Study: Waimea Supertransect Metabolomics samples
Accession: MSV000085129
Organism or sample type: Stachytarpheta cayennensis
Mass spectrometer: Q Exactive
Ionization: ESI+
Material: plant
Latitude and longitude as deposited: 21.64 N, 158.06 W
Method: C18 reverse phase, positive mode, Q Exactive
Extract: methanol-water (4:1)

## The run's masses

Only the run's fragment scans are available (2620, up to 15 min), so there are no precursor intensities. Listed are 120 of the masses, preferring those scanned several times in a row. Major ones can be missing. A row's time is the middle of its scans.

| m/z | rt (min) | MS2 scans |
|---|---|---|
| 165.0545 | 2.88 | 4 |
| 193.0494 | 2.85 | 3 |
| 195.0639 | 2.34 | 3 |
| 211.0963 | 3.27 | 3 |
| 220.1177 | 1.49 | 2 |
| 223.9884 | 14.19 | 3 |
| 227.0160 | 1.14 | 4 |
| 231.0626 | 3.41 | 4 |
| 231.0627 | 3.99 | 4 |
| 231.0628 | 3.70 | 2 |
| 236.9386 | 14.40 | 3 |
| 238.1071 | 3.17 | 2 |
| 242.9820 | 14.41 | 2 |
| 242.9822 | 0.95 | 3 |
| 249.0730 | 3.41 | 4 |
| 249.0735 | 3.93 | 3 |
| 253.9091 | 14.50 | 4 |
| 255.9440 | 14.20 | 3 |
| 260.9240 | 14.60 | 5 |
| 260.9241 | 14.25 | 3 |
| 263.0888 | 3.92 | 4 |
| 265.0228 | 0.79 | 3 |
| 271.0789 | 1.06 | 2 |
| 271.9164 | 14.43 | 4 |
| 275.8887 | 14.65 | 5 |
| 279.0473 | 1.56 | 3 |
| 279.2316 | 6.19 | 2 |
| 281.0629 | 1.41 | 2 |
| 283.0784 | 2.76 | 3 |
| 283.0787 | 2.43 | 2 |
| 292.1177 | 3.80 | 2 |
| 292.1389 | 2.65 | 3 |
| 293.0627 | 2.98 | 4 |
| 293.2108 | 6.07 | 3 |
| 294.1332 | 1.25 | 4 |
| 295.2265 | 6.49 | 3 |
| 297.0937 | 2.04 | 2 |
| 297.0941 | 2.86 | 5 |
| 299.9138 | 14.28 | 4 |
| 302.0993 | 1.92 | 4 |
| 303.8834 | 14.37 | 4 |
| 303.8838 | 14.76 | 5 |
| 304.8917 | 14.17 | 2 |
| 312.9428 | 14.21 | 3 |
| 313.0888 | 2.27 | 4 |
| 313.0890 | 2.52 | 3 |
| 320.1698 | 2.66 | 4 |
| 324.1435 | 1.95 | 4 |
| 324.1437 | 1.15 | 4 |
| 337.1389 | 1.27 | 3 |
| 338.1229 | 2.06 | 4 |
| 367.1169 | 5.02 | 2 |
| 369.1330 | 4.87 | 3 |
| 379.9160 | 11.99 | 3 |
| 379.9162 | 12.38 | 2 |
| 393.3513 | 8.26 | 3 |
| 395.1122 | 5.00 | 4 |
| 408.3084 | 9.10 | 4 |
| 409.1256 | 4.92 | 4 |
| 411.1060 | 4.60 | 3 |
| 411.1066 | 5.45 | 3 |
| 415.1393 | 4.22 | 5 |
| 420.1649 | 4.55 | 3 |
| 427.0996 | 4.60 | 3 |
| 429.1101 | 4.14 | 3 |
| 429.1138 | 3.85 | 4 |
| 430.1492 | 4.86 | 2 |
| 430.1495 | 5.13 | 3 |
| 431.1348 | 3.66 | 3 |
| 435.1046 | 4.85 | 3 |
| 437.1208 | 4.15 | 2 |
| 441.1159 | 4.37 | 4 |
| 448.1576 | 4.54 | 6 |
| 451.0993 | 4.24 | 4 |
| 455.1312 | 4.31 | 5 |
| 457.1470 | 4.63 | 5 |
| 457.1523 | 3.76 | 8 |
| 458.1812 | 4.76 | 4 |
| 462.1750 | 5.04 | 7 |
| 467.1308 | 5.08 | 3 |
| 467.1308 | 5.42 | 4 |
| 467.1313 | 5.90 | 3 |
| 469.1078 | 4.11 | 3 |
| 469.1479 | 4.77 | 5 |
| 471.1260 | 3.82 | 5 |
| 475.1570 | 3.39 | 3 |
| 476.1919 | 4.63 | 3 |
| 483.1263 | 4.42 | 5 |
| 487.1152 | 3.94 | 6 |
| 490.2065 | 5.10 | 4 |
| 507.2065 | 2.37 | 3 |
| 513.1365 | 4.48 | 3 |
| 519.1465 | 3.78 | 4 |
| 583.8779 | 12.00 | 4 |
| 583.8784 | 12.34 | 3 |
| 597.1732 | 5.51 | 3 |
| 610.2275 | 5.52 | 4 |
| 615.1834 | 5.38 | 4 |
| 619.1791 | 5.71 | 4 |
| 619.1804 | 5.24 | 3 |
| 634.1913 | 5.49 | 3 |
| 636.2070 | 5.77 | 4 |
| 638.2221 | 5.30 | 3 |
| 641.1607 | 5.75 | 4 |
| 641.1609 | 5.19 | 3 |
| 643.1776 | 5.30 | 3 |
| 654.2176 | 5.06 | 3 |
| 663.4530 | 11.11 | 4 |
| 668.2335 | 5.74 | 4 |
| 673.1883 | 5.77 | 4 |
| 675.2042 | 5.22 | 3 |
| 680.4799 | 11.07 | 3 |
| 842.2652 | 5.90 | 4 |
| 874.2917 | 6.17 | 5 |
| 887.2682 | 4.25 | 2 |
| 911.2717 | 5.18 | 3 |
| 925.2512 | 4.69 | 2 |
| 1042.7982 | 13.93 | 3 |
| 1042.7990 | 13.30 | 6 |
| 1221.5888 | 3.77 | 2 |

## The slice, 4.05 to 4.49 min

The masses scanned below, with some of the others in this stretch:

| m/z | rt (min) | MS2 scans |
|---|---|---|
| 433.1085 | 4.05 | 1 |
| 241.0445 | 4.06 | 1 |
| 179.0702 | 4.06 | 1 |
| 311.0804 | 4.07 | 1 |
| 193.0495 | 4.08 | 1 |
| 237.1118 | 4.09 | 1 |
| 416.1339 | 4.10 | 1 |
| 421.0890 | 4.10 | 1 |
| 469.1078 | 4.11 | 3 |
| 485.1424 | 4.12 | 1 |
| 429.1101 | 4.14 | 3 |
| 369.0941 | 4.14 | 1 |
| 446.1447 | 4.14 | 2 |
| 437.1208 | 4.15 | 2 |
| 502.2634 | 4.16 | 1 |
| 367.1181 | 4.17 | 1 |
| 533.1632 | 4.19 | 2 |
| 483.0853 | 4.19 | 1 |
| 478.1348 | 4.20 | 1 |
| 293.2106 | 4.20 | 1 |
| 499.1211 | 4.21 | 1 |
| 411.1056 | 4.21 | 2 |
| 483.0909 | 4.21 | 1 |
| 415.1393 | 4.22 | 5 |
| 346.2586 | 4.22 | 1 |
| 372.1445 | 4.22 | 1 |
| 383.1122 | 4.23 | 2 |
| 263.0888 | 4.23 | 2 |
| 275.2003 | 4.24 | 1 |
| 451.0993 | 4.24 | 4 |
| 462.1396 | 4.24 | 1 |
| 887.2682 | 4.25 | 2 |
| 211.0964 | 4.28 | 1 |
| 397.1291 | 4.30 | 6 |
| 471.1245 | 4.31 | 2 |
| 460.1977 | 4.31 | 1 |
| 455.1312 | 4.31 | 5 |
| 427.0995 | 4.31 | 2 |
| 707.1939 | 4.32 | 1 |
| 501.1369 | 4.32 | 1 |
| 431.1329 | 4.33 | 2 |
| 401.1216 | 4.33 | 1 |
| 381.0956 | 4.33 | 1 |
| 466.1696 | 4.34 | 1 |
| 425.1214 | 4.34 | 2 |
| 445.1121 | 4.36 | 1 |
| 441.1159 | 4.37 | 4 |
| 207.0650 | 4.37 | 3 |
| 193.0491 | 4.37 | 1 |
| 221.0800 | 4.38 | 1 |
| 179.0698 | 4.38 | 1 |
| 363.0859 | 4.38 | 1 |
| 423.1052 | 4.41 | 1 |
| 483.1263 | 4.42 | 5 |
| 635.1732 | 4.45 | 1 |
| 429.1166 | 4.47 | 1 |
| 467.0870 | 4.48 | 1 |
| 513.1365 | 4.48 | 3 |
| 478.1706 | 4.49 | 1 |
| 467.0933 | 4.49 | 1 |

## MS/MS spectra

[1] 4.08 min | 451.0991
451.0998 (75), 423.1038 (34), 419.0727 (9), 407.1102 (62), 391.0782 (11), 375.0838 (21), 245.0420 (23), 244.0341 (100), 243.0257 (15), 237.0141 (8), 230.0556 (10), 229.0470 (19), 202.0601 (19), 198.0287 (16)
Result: Ion formula probably C22H20NaO9+. This ion alone may not settle the call. (p = 0.79).
Annotated peaks: m/z 451.0998 precursor | m/z 407.1102 C21H20NaO7+ (CO2 lost) | m/z 375.0838 C20H16NaO6+ (C2H4O3 lost) | m/z 245.0420 C11H10NaO5+ | m/z 244.0341 C11H9NaO5+• | m/z 230.0556 C11H11NaO4+• | m/z 229.0470 C11H10NaO4+ | m/z 202.0601 C10H11NaO3+• | m/z 198.0287 C10H7NaO3+•

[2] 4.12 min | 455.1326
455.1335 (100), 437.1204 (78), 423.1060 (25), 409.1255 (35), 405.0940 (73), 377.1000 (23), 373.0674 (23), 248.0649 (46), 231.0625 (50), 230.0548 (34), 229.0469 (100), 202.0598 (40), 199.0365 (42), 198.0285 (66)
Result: Ion formula probably C22H24NaO9+. (p = 0.66).
Annotated peaks: m/z 455.1335 precursor | m/z 437.1204 C22H22NaO8+ (H2O lost) | m/z 423.1060 C21H20NaO8+ (CH4O lost) | m/z 409.1255 C21H22NaO7+ (CH2O2 lost) | m/z 377.1000 C20H18NaO6+ (C2H6O3 lost) | m/z 231.0625 C11H12NaO4+ | m/z 230.0548 C11H11NaO4+• | m/z 229.0469 C11H10NaO4+ | m/z 202.0598 C10H11NaO3+• | m/z 199.0365 C10H8NaO3+ | m/z 198.0285 C10H7NaO3+•

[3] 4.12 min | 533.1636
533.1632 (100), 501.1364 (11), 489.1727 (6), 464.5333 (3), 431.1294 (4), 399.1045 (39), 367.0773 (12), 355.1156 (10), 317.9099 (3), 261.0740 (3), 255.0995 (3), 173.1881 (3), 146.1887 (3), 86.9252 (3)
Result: Ion formula probably C24H30NaO12+.

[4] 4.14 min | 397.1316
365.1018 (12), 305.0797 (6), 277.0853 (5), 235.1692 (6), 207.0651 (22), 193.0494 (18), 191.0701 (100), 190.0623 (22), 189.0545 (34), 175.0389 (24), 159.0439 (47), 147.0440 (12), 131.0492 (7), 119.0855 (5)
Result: Tentative formulas, best first: C19H25O7S+, score 0.14.

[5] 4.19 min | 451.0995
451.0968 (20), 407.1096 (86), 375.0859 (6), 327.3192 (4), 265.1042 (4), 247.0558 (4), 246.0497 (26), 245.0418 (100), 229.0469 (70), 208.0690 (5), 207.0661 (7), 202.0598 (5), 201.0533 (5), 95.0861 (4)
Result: Ion C22H20NaO9+, likely [M+Na]+ of C22H20O9; structure open. (p = 0.88).
Annotated peaks: m/z 451.0968 precursor | m/z 375.0859 C22H15O6+ | m/z 246.0497 C11H11NaO5+• | m/z 245.0418 C11H10NaO5+ | m/z 229.0469 C11H10NaO4+ | m/z 207.0661 C11H11O4+ | m/z 201.0533 C10H10NaO3+ | m/z 95.0861 C7H11+

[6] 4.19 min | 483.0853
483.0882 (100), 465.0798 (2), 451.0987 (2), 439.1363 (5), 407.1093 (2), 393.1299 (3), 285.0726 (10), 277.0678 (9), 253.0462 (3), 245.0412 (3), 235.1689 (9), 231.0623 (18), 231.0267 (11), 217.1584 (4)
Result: Unassigned.

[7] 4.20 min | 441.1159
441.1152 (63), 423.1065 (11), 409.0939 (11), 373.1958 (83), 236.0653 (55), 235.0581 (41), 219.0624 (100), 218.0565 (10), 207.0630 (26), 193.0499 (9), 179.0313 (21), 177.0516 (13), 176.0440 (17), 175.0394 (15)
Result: Ion C21H22NaO9+, likely [M+Na]+ of C21H22O9; structure open. This scan alone may not settle the call. (p = 0.83).
Annotated peaks: m/z 441.1152 precursor | m/z 423.1065 C21H20NaO8+ (H2O lost) | m/z 236.0653 C10H13NaO5+• | m/z 235.0581 C10H12NaO5+ | m/z 219.0624 C10H12NaO4+ | m/z 207.0630 C9H12NaO4+ | m/z 193.0499 C10H9O4+ | m/z 179.0313 C7H8NaO4+ | m/z 176.0440 C8H9NaO3+• | m/z 175.0394 C10H7O3+

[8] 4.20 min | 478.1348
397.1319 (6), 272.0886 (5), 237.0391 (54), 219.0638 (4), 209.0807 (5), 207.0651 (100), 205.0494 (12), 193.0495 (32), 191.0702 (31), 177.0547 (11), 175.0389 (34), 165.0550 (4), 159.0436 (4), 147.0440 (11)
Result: Ion C22H24NO11+, likely [M+NH4]+ of C22H20O11; structure open. (p = 0.94).
Annotated peaks: m/z 237.0391 C11H9O6+ | m/z 209.0807 C11H13O4+ | m/z 207.0651 C11H11O4+ | m/z 205.0494 C11H9O4+ | m/z 193.0495 C10H9O4+ | m/z 191.0702 C11H11O3+ | m/z 177.0547 C10H9O3+ | m/z 175.0389 C10H7O3+ | m/z 165.0550 C9H9O3+ | m/z 159.0436 C10H7O2+ | m/z 147.0440 C9H7O2+

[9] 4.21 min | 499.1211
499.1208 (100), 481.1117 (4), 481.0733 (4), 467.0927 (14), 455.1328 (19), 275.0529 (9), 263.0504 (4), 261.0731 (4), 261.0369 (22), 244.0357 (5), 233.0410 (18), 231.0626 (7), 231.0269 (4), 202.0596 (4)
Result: Ion formula probably C23H24NaO11+. (p = 0.74).
Annotated peaks: m/z 499.1208 precursor | m/z 481.1117 C23H22NaO10+ (H2O lost) | m/z 455.1328 C22H24NaO9+ (CO2 lost) | m/z 275.0529 C12H12NaO6+ | m/z 261.0731 C12H14NaO5+ | m/z 261.0369 C11H10NaO6+ | m/z 231.0626 C11H12NaO4+ | m/z 231.0269 C10H8NaO5+ | m/z 202.0596 C10H11NaO3+•

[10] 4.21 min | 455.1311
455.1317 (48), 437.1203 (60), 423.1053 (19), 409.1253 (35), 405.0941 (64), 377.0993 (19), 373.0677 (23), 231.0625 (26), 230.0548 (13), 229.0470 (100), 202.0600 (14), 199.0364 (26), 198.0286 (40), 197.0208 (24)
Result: Ion formula probably C22H24NaO9+. (p = 0.66).
Annotated peaks: m/z 455.1317 precursor | m/z 437.1203 C22H22NaO8+ (H2O lost) | m/z 423.1053 C21H20NaO8+ (CH4O lost) | m/z 409.1253 C21H22NaO7+ (CH2O2 lost) | m/z 377.0993 C20H18NaO6+ (C2H6O3 lost) | m/z 231.0625 C11H12NaO4+ | m/z 230.0548 C11H11NaO4+• | m/z 229.0470 C11H10NaO4+ | m/z 202.0600 C10H11NaO3+• | m/z 199.0364 C10H8NaO3+ | m/z 198.0286 C10H7NaO3+• | m/z 197.0208 C10H6NaO3+

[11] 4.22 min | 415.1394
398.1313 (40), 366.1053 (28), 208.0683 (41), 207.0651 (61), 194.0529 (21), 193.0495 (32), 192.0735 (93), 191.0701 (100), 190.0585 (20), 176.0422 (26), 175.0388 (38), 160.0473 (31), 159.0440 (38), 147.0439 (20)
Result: Ion formula probably C22H23O8+. (p = 0.55).
Annotated peaks: m/z 207.0651 C11H11O4+ | m/z 193.0495 C10H9O4+ | m/z 191.0701 C11H11O3+ | m/z 175.0388 C10H7O3+ | m/z 159.0440 C10H7O2+ | m/z 147.0439 C9H7O2+

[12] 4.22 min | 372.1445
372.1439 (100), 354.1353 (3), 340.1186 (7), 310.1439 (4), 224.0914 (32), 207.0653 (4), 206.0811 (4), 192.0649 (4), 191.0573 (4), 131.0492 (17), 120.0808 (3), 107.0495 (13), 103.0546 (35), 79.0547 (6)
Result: Ion formula probably C20H22NO6+. (p = 0.69).
Annotated peaks: m/z 372.1439 precursor | m/z 354.1353 C20H20NO5+ (H2O lost) | m/z 340.1186 C19H18NO5+ (CH4O lost) | m/z 310.1439 C19H20NO3+ (CH2O3 lost) | m/z 224.0914 C11H14NO4+ | m/z 207.0653 C11H11O4+ | m/z 206.0811 C11H12NO3+ | m/z 191.0573 C10H9NO3+• | m/z 131.0492 C9H7O+ | m/z 120.0808 C8H10N+ | m/z 107.0495 C7H7O+ | m/z 103.0546 C8H7+ | m/z 79.0547 C6H7+

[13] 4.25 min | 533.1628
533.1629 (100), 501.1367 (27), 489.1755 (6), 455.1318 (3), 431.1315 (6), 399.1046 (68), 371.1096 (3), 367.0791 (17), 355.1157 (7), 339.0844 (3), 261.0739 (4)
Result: Ion formula probably C24H30NaO12+. (p = 0.79).
Annotated peaks: m/z 533.1629 precursor | m/z 501.1367 C23H26NaO11+ (CH4O lost) | m/z 489.1755 C23H30NaO10+ (CO2 lost) | m/z 455.1318 C22H24NaO9+ (C2H6O3 lost) | m/z 431.1315 C20H24NaO9+ | m/z 399.1046 C19H20NaO8+ | m/z 367.0791 C18H16NaO7+ | m/z 355.1157 C18H20NaO6+ | m/z 339.0844 C17H16NaO6+ | m/z 261.0739 C12H14NaO5+

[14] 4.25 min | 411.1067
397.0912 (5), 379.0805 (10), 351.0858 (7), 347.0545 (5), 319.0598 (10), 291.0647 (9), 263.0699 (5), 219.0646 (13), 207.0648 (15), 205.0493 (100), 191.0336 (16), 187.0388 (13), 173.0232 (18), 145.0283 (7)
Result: Ion formula probably C22H19O8+. (p = 0.52).
Annotated peaks: m/z 319.0598 C19H11O5+ (C3H8O3 lost) | m/z 263.0699 C17H11O3+ | m/z 219.0646 C12H11O4+ | m/z 207.0648 C11H11O4+ | m/z 205.0493 C11H9O4+ | m/z 191.0336 C10H7O4+ | m/z 187.0388 C11H7O3+ | m/z 145.0283 C9H5O2+

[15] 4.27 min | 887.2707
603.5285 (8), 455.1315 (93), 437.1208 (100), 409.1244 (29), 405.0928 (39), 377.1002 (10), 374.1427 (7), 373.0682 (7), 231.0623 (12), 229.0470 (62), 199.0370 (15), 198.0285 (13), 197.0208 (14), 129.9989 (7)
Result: Ion formula probably C44H48NaO18+. (p = 0.70).
Annotated peaks: m/z 455.1315 C22H24NaO9+ | m/z 437.1208 C22H22NaO8+ | m/z 409.1244 C30H17O2+ | m/z 377.1002 C20H18NaO6+ | m/z 373.0682 C20H14NaO6+ | m/z 231.0623 C11H12NaO4+ | m/z 229.0470 C11H10NaO4+ | m/z 199.0370 C10H8NaO3+ | m/z 198.0285 C10H7NaO3+• | m/z 197.0208 C10H6NaO3+

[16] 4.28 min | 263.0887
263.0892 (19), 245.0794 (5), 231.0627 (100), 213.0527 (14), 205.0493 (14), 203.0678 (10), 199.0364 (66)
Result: Composition C12H16NaO5+; not identified further. This ion alone may not settle the call. (p = 0.96).
Annotated peaks: m/z 263.0892 precursor | m/z 245.0794 C12H14NaO4+ (H2O lost) | m/z 231.0627 C11H12NaO4+ (CH4O lost) | m/z 203.0678 C10H12NaO3+ (C2H4O2 lost)

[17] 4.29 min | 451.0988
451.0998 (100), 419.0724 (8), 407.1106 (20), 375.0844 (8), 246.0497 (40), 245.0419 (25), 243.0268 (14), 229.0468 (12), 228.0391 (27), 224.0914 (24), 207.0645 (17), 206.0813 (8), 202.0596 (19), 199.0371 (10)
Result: Precursor loses CO2 to 407.1106.

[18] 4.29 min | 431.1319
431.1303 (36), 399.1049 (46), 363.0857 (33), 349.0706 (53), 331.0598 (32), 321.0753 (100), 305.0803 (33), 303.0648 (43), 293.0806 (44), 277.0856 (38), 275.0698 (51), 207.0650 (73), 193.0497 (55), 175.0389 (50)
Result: Ion C22H23O9+, likely [M+H]+ of C22H22O9; structure open. (p = 0.74).
Annotated peaks: m/z 431.1303 precursor | m/z 349.0706 C20H13O6+ | m/z 331.0598 C20H11O5+ | m/z 303.0648 C19H11O4+ | m/z 293.0806 C18H13O4+ | m/z 277.0856 C18H13O3+ | m/z 207.0650 C11H11O4+ | m/z 193.0497 C10H9O4+ | m/z 175.0389 C10H7O3+

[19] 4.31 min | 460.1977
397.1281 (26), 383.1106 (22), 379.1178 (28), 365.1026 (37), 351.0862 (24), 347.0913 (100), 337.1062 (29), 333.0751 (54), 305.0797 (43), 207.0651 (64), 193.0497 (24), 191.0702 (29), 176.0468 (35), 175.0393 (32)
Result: Ion formula probably C25H26N5O4+. (p = 0.66).
Annotated peaks: m/z 347.0913 C19H13N3O4+• | m/z 337.1062 C18H15N3O4+• | m/z 333.0751 C18H11N3O4+• | m/z 305.0797 C17H11N3O3+• | m/z 207.0651 C11H11O4+ | m/z 193.0497 C10H9O4+ | m/z 191.0702 C11H11O3+ | m/z 175.0393 C10H7O3+

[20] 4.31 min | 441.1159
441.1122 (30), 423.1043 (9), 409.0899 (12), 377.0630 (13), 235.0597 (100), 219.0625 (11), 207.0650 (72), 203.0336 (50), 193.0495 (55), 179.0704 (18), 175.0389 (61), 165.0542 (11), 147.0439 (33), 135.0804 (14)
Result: Ion formula probably C21H22NaO9+. This ion alone may not settle the call. (p = 0.73).
Annotated peaks: m/z 441.1122 precursor | m/z 409.0899 C20H18NaO8+ (CH4O lost) | m/z 235.0597 C12H11O5+ | m/z 219.0625 C10H12NaO4+ | m/z 207.0650 C11H11O4+ | m/z 203.0336 C11H7O4+ | m/z 193.0495 C10H9O4+ | m/z 179.0704 C10H11O3+ | m/z 175.0389 C10H7O3+ | m/z 165.0542 C9H9O3+ | m/z 147.0439 C9H7O2+ | m/z 135.0804 C9H11O+

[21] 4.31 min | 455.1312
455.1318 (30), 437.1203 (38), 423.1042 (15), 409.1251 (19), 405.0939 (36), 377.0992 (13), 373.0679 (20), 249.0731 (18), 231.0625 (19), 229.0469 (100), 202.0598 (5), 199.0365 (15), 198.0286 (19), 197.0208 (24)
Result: Ion formula probably C22H24NaO9+. (p = 0.66).
Annotated peaks: m/z 455.1318 precursor | m/z 437.1203 C22H22NaO8+ (H2O lost) | m/z 377.0992 C20H18NaO6+ (C2H6O3 lost) | m/z 249.0731 C11H14NaO5+ | m/z 231.0625 C11H12NaO4+ | m/z 229.0469 C11H10NaO4+ | m/z 199.0365 C10H8NaO3+ | m/z 198.0286 C10H7NaO3+• | m/z 197.0208 C10H6NaO3+

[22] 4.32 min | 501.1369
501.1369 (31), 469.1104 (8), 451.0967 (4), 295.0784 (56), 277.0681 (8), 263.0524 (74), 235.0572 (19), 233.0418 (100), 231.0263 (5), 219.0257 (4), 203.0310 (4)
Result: Ion C23H26NaO11+, likely [M+Na]+ of C23H26O11; structure open. (p = 0.86).
Annotated peaks: m/z 501.1369 precursor | m/z 469.1104 C22H22NaO10+ (CH4O lost) | m/z 295.0784 C12H16NaO7+ | m/z 277.0681 C12H14NaO6+ | m/z 263.0524 C11H12NaO6+ | m/z 235.0572 C10H12NaO5+ | m/z 233.0418 C10H10NaO5+ | m/z 231.0263 C10H8NaO5+ | m/z 203.0310 C9H8NaO4+

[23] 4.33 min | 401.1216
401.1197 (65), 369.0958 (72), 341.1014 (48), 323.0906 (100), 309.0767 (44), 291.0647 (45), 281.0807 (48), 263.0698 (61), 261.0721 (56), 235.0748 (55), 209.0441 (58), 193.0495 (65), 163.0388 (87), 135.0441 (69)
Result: Reads as calcium adduct ion (CaC15H25N2O8+). (p = 0.72)

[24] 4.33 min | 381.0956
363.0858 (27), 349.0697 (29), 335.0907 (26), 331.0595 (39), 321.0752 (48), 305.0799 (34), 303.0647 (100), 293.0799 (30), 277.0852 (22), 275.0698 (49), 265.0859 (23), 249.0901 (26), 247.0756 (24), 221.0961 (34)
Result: Ion formula probably C21H17O7+.

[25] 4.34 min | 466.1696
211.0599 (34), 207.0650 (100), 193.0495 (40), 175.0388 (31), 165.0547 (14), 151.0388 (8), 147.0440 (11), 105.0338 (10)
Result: Ion formula probably C22H28NO10+. (p = 0.65).
Annotated peaks: m/z 211.0599 C10H11O5+ | m/z 207.0650 C11H11O4+ | m/z 193.0495 C10H9O4+ | m/z 175.0388 C10H7O3+ | m/z 165.0547 C9H9O3+ | m/z 151.0388 C8H7O3+ | m/z 147.0440 C9H7O2+ | m/z 105.0338 C7H5O+

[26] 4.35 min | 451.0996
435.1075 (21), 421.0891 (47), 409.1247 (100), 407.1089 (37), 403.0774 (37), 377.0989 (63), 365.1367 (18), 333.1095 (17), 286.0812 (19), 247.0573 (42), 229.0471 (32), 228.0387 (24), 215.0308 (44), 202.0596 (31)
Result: Composition C22H20NaO9+; not identified further. This ion alone may not settle the call.

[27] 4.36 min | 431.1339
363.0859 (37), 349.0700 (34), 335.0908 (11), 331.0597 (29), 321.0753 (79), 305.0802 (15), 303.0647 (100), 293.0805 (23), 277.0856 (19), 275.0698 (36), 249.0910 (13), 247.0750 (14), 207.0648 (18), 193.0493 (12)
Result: Ion C22H23O9+, likely [M+H]+ of C22H22O9; structure open.

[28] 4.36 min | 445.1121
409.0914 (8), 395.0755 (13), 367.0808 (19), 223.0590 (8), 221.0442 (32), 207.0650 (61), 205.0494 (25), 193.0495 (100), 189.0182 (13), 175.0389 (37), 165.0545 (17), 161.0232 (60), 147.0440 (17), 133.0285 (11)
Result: Ion formula probably C22H21O10+. (p = 0.50).
Annotated peaks: m/z 409.0914 C22H17O8+ (2 H2O lost) | m/z 367.0808 C20H15O7+ (C2H6O3 lost) | m/z 221.0442 C11H9O5+ | m/z 207.0650 C11H11O4+ | m/z 205.0494 C11H9O4+ | m/z 193.0495 C10H9O4+ | m/z 175.0389 C10H7O3+ | m/z 165.0545 C9H9O3+ | m/z 161.0232 C9H5O3+ | m/z 147.0440 C9H7O2+ | m/z 133.0285 C8H5O2+

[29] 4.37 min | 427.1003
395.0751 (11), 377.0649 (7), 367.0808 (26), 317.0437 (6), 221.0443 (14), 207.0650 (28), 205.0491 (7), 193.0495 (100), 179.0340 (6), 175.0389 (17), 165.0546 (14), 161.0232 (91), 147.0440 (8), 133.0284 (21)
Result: Precursor loses CH4O to 395.0751, C2H4O2 to 367.0808.

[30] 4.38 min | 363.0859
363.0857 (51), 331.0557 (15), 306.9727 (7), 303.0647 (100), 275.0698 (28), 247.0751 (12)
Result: Ion formula probably C21H15O6+.

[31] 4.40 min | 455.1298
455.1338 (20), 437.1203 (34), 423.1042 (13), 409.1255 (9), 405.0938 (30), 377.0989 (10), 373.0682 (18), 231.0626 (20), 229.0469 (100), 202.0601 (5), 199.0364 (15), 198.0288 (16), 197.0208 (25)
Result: Ion formula probably C22H24NaO9+. (p = 0.66).
Annotated peaks: m/z 455.1338 precursor | m/z 437.1203 C22H22NaO8+ (H2O lost) | m/z 409.1255 C21H22NaO7+ (CH2O2 lost) | m/z 231.0626 C11H12NaO4+ | m/z 229.0469 C11H10NaO4+ | m/z 199.0364 C10H8NaO3+ | m/z 198.0288 C10H7NaO3+• | m/z 197.0208 C10H6NaO3+

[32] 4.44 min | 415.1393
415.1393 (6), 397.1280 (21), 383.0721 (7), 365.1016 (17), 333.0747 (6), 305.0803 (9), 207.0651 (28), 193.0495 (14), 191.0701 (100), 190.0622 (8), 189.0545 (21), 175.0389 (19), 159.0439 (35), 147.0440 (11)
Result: Composition C22H23O8+; not identified further. (p = 1.00).
Annotated peaks: m/z 415.1393 precursor | m/z 397.1280 C22H21O7+ (H2O lost) | m/z 365.1016 C21H17O6+ | m/z 207.0651 C11H11O4+ | m/z 193.0495 C10H9O4+ | m/z 191.0701 C11H11O3+ | m/z 189.0545 C11H9O3+ | m/z 175.0389 C10H7O3+ | m/z 159.0439 C10H7O2+ | m/z 147.0440 C9H7O2+

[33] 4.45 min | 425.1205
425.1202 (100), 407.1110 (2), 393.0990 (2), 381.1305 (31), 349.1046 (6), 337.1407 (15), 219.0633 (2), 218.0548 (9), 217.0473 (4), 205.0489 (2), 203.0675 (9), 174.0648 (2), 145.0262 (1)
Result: Ion formula probably C21H22NaO8+. (p = 0.59).
Annotated peaks: m/z 425.1202 precursor | m/z 407.1110 C21H20NaO7+ (H2O lost) | m/z 381.1305 C20H22NaO6+ (CO2 lost) | m/z 349.1046 C19H18NaO5+ (C2H4O3 lost) | m/z 337.1407 C19H22NaO4+ (C2O4 lost) | m/z 219.0633 C10H12NaO4+ | m/z 218.0548 C10H11NaO4+• | m/z 217.0473 C10H10NaO4+ | m/z 203.0675 C10H12NaO3+ | m/z 145.0262 C7H6NaO2+

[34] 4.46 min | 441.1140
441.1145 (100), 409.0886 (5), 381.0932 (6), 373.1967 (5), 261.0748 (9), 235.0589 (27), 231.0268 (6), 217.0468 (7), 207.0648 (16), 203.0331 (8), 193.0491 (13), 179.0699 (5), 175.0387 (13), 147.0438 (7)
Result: Precursor loses CH4O to 409.0886, C2H4O2 to 381.0932.

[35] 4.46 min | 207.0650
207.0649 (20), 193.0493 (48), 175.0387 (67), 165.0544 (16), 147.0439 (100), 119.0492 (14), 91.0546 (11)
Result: Composition C11H11O4+; not identified further. (p = 1.00).
Annotated peaks: m/z 207.0649 precursor | m/z 193.0493 C10H9O4+ (CH2 lost) | m/z 175.0387 C10H7O3+ (CH4O lost) | m/z 165.0544 C9H9O3+ (C2H2O lost) | m/z 147.0439 C9H7O2+ (C2H4O2 lost) | m/z 119.0492 C8H7O+ (C3H4O3 lost) | m/z 91.0546 C7H7+

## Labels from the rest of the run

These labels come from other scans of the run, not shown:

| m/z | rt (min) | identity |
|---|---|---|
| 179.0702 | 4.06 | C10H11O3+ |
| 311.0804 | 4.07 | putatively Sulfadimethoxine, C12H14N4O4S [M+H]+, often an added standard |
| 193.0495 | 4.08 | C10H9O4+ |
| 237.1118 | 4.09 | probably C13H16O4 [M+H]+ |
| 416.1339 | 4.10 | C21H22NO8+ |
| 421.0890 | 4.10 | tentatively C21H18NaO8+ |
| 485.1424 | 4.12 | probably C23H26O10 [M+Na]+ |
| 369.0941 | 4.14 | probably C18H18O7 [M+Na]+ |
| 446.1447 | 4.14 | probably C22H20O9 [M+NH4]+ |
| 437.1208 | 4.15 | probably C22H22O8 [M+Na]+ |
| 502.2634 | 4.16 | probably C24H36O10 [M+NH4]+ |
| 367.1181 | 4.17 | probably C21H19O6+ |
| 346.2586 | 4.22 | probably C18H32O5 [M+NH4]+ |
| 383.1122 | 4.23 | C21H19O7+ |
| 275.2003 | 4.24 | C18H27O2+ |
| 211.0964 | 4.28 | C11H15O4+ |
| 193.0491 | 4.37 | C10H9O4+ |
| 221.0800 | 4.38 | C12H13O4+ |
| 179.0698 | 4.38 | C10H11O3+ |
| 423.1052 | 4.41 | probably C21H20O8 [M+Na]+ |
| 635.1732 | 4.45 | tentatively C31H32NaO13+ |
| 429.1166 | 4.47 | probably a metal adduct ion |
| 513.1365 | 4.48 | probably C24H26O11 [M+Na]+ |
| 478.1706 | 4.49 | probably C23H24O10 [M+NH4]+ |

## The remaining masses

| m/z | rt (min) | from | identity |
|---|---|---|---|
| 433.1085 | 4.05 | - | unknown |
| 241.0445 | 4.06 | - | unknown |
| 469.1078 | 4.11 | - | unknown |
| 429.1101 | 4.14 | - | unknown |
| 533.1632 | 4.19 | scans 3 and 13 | tentatively C24H30NaO12+ |
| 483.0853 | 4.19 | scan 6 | unknown |
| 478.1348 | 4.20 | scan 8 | probably C22H20O11 [M+NH4]+ |
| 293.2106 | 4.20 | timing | probably [M+H-2H2O]+ of the molecule that gives 346.2586 (C18H32O5) |
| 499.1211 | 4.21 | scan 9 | tentatively C23H24NaO11+ |
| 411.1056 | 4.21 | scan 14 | tentatively C22H19O8+ |
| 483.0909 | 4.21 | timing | probably [M+Na]+ of the molecule that gives 478.1348 (C22H20O11) |
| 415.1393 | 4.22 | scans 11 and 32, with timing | probably [M+H]+ of the molecule that gives 437.1208 (C22H22O8) |
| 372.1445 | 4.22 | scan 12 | tentatively C20H22NO6+ |
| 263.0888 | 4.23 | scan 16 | probably C12H16NaO5+ |
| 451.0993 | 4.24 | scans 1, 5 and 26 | probably C22H20O9 [M+Na]+ |
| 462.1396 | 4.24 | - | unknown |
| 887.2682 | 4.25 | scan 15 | tentatively C44H48NaO18+ |
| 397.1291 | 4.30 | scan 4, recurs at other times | unknown (perhaps background, or a peak's tail) |
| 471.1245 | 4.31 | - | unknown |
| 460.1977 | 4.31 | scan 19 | tentatively C25H26N5O4+ |
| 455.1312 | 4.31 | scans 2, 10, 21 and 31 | tentatively C22H24NaO9+ |
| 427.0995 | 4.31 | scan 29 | unknown |
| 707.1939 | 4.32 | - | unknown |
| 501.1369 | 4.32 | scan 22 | probably C23H26O11 [M+Na]+ |
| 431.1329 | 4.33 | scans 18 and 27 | probably C22H22O9 [M+H]+ |
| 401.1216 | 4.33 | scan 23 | probably a calcium adduct ion |
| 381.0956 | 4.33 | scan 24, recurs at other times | tentatively C21H17O7+ (perhaps background, or a peak's tail) |
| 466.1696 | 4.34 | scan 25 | tentatively C22H28NO10+ |
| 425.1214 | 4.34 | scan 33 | tentatively C21H22NaO8+ |
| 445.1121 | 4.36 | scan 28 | tentatively C22H21O10+ |
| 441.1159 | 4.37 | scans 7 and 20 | probably C21H22O9 [M+Na]+ |
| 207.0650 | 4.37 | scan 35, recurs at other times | C11H11O4+ (perhaps background, or a peak's tail) |
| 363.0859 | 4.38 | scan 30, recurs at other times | tentatively C21H15O6+ (perhaps background, or a peak's tail) |
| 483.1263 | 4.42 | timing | probably [M+Na]+ of the molecule that gives 478.1706 (C23H24O10) |
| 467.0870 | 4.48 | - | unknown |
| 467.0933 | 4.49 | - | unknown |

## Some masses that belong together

- At 4.15 min, 2 masses probably come from one molecule, C22H22O8: 437.1208 [M+Na]+ and 415.1393 [M+H]+.
- At 4.20 min, 2 masses probably come from one molecule, C22H20O11: 478.1348 [M+NH4]+ and 483.0909 [M+Na]+.
- At 4.22 min, 2 masses probably come from one molecule, C18H32O5: 346.2586 [M+NH4]+ and 293.2106 [M+H-2H2O]+.
- At 4.49 min, 2 masses probably come from one molecule, C23H24O10: 478.1706 [M+NH4]+ and 483.1263 [M+Na]+.